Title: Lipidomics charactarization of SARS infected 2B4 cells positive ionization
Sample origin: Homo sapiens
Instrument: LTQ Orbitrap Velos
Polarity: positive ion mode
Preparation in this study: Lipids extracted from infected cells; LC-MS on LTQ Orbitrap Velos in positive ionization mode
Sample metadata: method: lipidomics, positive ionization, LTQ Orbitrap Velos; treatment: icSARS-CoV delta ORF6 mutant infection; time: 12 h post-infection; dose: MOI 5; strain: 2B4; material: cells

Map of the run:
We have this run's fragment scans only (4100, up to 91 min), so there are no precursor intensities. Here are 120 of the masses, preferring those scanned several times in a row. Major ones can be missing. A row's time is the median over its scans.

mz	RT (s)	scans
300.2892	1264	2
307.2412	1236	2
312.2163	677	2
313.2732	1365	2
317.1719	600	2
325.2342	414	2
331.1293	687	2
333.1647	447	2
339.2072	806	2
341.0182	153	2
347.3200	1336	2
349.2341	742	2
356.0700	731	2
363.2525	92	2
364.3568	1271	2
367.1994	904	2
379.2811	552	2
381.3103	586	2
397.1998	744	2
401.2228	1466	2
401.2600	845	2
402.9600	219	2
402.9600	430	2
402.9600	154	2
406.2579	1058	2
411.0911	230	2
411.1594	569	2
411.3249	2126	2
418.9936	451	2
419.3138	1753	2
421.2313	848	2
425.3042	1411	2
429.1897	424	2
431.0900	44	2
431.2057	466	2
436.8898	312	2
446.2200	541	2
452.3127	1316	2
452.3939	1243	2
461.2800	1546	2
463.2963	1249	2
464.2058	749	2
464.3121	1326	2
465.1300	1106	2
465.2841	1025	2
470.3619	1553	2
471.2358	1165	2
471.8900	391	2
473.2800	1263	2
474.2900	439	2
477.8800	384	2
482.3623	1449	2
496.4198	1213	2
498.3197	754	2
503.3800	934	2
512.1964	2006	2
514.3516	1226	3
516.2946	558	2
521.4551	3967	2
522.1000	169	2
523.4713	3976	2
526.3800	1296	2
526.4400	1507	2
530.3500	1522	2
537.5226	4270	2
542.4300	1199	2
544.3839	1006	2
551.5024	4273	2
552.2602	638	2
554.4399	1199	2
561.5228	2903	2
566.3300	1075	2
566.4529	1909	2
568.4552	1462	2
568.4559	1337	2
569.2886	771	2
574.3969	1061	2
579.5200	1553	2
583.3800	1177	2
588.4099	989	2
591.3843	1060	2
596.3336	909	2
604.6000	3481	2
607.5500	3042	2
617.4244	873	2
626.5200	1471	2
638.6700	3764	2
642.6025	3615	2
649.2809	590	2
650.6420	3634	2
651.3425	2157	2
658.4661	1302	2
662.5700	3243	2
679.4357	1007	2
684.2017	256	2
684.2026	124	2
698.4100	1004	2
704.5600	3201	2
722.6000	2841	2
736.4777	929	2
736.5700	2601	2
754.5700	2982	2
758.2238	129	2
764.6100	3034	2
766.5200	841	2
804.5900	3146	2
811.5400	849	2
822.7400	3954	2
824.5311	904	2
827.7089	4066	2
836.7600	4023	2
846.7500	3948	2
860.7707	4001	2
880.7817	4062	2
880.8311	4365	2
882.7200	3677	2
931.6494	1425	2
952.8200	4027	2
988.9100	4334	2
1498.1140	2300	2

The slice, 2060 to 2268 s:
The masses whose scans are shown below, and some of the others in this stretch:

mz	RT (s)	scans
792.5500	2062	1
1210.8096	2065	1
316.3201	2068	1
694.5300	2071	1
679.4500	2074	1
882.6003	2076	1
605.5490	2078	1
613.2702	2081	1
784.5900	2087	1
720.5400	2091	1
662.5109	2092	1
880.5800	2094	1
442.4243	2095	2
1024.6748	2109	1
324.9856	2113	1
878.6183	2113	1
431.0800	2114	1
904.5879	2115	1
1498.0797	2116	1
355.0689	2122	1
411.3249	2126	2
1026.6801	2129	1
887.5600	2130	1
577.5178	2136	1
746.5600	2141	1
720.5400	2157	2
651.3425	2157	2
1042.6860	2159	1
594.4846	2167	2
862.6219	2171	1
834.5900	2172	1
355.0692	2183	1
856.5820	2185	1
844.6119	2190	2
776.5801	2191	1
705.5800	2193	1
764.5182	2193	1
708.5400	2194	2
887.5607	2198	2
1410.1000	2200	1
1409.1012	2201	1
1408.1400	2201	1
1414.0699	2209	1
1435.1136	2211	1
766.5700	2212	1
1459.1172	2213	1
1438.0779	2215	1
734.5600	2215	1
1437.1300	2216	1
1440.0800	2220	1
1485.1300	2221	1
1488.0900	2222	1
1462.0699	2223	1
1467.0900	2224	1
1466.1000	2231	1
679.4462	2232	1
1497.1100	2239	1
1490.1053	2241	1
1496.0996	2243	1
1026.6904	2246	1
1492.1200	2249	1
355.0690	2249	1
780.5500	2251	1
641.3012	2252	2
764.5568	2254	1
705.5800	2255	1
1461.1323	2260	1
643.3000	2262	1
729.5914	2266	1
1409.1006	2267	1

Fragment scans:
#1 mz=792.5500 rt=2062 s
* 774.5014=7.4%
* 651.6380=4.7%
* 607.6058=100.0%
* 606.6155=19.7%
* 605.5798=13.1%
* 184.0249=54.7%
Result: Best ion formula, uncertain: C45H79NO8P+.
Peaks: 607.6058 C43H77N+•

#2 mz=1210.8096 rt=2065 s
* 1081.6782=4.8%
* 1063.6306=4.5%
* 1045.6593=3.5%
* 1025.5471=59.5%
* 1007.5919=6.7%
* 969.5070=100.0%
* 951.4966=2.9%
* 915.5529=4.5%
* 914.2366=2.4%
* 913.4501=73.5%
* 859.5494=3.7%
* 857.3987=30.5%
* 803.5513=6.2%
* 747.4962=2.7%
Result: Best ion formula, uncertain: C61H109N11NaO12+. This scan alone may not settle the call. Some main peaks are unassigned, so the spectrum may be mixed.

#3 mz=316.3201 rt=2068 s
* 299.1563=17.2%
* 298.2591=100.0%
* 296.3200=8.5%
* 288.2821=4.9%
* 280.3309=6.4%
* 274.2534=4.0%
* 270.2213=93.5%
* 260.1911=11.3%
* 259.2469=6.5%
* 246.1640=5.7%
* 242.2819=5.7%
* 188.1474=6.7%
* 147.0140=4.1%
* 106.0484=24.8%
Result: Best ion formula, uncertain: C19H42NO2+.

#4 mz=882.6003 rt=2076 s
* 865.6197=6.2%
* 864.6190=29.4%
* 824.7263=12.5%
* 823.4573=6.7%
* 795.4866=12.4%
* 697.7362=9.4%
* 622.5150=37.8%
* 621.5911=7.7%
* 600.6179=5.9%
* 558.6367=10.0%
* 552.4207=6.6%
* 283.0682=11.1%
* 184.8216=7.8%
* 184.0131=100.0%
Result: Best ion formula, uncertain: C52H85NO8P+.
Peaks: 552.4207 C39H54NO+; 622.5150 C34H73NO6P+

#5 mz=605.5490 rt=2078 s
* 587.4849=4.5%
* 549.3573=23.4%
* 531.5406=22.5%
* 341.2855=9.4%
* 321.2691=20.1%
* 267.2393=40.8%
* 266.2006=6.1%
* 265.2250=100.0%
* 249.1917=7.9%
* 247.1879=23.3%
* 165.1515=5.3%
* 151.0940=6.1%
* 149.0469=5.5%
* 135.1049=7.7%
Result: Best ion formula, uncertain: C39H73O4+. This scan alone may not settle the call.

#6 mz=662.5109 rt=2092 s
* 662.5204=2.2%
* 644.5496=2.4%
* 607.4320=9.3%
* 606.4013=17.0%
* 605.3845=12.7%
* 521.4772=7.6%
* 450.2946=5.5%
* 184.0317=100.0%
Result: Best ion formula, uncertain: C36H73NO7P+. This scan alone may not settle the call.

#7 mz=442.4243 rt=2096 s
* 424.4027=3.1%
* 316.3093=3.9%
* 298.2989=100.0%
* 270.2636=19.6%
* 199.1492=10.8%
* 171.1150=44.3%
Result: The ion is C27H56NO3+. This scan alone may not settle the call. Some main peaks are unassigned, so the spectrum may be mixed.

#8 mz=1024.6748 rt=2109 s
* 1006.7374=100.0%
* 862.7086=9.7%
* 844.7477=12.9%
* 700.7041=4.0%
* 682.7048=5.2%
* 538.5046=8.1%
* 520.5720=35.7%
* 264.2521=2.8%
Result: Best ion formula, uncertain: C52H98NO18+. This scan alone may not settle the call. Some main peaks are unassigned, so the spectrum may be mixed.

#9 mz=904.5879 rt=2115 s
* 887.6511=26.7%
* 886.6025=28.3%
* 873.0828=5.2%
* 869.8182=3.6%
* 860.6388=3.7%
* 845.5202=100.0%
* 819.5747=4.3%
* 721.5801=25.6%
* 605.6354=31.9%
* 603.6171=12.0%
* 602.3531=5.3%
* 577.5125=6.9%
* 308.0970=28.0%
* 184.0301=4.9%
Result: Best ion formula, uncertain: C47H87NO13P+.
Peaks: 308.0970 C11H18NO9+; 721.5801 C40H81O10+; 819.5747 C44H84O11P+; 845.5202 C44H78O13P+

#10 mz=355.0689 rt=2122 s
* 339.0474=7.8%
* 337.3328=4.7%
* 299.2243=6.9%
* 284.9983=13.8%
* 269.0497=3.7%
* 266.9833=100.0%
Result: Likely siloxane background ion. This scan alone may not settle the call.

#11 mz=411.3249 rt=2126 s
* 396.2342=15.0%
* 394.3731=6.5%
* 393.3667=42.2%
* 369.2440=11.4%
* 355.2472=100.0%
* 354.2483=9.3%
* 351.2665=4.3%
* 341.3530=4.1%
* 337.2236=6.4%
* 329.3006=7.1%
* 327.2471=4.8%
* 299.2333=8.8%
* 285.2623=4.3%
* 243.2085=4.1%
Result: Best ion formula, uncertain: C28H43O2+. This scan alone may not settle the call.

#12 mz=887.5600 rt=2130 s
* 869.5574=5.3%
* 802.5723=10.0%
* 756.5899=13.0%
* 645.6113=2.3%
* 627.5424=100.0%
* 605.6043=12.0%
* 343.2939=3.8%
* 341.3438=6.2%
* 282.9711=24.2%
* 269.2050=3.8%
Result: Best ion formula, uncertain: C47H84O13P+. This scan alone may not settle the call.

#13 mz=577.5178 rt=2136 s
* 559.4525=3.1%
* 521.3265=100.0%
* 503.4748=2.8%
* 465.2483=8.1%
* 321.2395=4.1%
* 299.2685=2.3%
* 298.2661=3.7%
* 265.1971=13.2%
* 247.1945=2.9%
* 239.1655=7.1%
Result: Best ion formula, uncertain: C37H69O4+. This scan alone may not settle the call. Some main peaks are unassigned, so the spectrum may be mixed.

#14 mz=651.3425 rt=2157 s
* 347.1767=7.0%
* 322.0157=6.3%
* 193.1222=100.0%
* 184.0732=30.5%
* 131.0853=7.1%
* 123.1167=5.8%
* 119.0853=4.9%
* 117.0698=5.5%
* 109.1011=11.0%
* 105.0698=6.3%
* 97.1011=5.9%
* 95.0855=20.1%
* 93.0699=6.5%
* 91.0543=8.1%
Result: Low-mass fragments fit 131.0853 C10H11+, 123.1167 C9H15+, 117.0698 C9H9+, 109.1011 C8H13+, 105.0698 C8H9+, 97.1011 C7H13+, 95.0855 C7H11+, 93.0699 C7H9+, 91.0543 C7H7+. No confident formula. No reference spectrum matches.

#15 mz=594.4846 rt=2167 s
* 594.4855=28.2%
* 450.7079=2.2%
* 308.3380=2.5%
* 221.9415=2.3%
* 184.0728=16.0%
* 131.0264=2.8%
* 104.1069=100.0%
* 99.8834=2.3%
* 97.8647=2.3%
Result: Probably LPC O-24:0, C32H68NO6P, as [M+H]+.
Peaks: 104.1069 C5H14NO+; 184.0728 C5H15NO4P+; 594.4855 C32H69NO6P+ (precursor)

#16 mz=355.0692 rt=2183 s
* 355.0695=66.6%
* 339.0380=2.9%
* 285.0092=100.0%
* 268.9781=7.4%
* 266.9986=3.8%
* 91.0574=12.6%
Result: Likely siloxane background ion.

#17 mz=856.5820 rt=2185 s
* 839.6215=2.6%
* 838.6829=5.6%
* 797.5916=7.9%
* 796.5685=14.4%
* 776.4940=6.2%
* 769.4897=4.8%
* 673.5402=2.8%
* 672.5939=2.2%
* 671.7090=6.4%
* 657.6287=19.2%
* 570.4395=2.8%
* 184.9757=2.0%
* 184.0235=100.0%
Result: A weak lead: PC 42:9, C50H82NO8P, [M+H]+.
Peaks: 184.0235 C7H6NO5+

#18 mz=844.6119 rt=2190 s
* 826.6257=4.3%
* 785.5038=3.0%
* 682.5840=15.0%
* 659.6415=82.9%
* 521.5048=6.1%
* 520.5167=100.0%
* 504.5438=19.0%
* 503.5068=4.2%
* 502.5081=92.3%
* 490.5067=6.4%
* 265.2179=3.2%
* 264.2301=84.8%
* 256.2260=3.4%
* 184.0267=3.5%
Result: The ion is C46H86NO12+. This scan alone may not settle the call.

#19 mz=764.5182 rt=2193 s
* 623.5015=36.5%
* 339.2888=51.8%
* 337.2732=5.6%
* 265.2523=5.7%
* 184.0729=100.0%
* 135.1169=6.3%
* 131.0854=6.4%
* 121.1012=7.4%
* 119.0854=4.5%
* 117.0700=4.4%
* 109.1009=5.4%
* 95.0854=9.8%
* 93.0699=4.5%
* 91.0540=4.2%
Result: The ion is C43H75NO8P+. Class: Glycerophospholipids.
Peaks: 91.0540 C7H7+; 93.0699 C7H9+; 95.0854 C7H11+; 109.1009 C8H13+; 117.0700 C9H9+; 119.0854 C9H11+; 121.1012 C9H13+; 131.0854 C10H11+; 135.1169 C10H15+; 184.0729 C5H15NO4P+; 265.2523 C18H33O+; 337.2732 C21H37O3+; 339.2888 C21H39O3+

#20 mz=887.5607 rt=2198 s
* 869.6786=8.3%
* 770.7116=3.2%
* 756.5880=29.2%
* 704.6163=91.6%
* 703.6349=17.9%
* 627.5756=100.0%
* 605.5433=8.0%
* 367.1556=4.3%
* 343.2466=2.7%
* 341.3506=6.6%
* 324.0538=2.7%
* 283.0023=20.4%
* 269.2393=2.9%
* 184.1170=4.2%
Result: The ion is C45H85NaO13P+. This scan alone may not settle the call.

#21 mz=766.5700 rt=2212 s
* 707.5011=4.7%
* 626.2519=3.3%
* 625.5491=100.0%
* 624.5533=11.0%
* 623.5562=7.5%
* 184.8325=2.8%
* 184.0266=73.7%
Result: Best ion formula, uncertain: C44H81NO7P+. This scan alone may not settle the call.
Peaks: 707.5011 C41H72O7P+

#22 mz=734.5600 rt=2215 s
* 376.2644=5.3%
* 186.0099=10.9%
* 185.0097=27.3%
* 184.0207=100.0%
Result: Candidate ion formulas, none certain: C40H82NO6P2+, score 0.43. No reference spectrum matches.

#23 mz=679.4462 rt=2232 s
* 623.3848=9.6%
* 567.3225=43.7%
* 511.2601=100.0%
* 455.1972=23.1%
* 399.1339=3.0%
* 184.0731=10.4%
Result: Likely formula C42H63O5P ([M+H]+, ion C42H64O5P+). Class: Organic phosphoric acids and derivatives.
Peaks: 455.1972 C26H32O5P+; 511.2601 C30H40O5P+; 567.3225 C34H48O5P+; 623.3848 C38H56O5P+

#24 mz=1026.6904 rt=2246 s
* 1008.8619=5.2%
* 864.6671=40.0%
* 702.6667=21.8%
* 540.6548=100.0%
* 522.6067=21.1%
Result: Best ion formula, uncertain: C52H100NO18+. This scan alone may not settle the call. Some main peaks are unassigned, so the spectrum may be mixed.

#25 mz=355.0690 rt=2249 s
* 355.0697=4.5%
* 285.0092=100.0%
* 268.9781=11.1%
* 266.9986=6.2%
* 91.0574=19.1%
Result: Likely siloxane background ion.

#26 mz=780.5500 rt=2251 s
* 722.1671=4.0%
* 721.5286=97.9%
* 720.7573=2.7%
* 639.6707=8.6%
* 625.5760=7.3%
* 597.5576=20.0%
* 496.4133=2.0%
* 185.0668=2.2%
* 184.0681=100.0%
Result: Best ion formula, uncertain: C44H79NO8P+. Some main peaks are unassigned, so the spectrum may be mixed.

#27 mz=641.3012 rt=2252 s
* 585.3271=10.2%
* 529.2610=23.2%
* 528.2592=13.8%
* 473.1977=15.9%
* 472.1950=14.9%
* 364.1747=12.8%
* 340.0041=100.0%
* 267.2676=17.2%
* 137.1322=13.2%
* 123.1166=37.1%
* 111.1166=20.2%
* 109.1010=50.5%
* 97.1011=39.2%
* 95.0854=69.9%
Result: Low-mass fragments fit 137.1322 C10H17+, 123.1166 C9H15+, 111.1166 C8H15+, 109.1010 C8H13+, 97.1011 C7H13+, 95.0854 C7H11+. No confident formula. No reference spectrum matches.

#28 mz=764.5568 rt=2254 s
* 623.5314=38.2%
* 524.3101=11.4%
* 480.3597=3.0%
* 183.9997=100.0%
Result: Likely formula C44H78NO7P ([M+H]+, ion C44H79NO7P+).
Peaks: 183.9997 C3H7NO6P+

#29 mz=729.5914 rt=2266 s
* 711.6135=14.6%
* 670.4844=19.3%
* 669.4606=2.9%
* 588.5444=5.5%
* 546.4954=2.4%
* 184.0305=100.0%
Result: Best ion formula, uncertain: C41H82N2O6P+. This scan alone may not settle the call.
Peaks: 588.5444 C35H75NO3P+

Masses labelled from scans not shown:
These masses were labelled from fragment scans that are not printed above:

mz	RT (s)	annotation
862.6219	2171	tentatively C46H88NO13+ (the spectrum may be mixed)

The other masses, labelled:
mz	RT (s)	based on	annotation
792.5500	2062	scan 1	tentatively C45H79NO8P+
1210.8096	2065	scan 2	tentatively C61H109N11NaO12+ (the spectrum may be mixed)
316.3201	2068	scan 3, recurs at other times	tentatively C19H42NO2+ (perhaps background, or a peak's tail)
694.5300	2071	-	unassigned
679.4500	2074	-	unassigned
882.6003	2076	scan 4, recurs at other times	tentatively C52H85NO8P+ (perhaps background, or a peak's tail)
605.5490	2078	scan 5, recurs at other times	tentatively C39H73O4+ (perhaps background, or a peak's tail)
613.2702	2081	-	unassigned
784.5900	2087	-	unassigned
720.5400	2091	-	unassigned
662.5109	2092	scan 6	tentatively C36H73NO7P+
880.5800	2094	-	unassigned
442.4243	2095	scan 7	probably C27H56NO3+ (the spectrum may be mixed)
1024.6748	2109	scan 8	tentatively C52H98NO18+ (the spectrum may be mixed)
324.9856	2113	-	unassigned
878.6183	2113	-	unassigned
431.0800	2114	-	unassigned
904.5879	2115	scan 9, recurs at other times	tentatively C47H87NO13P+ (perhaps background, or a peak's tail)
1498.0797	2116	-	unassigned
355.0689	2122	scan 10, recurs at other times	probably a siloxane background ion (perhaps background, or a peak's tail)
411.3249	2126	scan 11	tentatively C28H43O2+
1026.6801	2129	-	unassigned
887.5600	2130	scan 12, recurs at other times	tentatively C47H84O13P+ (perhaps background, or a peak's tail)
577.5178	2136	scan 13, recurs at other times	tentatively C37H69O4+ (the spectrum may be mixed) (perhaps background, or a peak's tail)
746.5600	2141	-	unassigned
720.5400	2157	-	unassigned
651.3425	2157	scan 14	unassigned
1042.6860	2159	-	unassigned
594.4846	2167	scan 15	likely LPC O-24:0, C32H68NO6P [M+H]+
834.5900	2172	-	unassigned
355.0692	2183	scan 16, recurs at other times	probably a siloxane background ion (perhaps background, or a peak's tail)
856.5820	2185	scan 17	tentatively PC 42:9, C50H82NO8P [M+H]+
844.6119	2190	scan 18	probably C46H86NO12+
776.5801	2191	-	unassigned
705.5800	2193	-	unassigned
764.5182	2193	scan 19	C43H75NO8P+
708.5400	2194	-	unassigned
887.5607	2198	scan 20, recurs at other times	probably C45H85NaO13P+ (perhaps background, or a peak's tail)
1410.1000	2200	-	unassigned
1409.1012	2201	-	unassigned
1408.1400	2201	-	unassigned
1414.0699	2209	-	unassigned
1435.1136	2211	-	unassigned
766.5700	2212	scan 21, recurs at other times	tentatively C44H81NO7P+ (perhaps background, or a peak's tail)
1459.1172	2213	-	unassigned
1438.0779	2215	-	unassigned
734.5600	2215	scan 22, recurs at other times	unassigned (perhaps background, or a peak's tail)
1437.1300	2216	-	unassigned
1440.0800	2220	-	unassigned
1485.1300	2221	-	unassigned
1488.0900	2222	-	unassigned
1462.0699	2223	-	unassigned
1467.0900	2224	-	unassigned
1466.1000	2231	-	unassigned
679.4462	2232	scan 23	probably C42H63O5P [M+H]+
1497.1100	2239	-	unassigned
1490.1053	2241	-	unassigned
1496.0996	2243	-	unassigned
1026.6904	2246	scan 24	tentatively C52H100NO18+ (the spectrum may be mixed)
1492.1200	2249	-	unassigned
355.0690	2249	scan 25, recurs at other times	probably a siloxane background ion (perhaps background, or a peak's tail)
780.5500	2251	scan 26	tentatively C44H79NO8P+ (the spectrum may be mixed)
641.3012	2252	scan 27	unassigned
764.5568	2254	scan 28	probably C44H78NO7P [M+H]+
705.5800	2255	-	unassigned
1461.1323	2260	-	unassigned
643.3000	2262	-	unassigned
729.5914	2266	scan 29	tentatively C41H82N2O6P+
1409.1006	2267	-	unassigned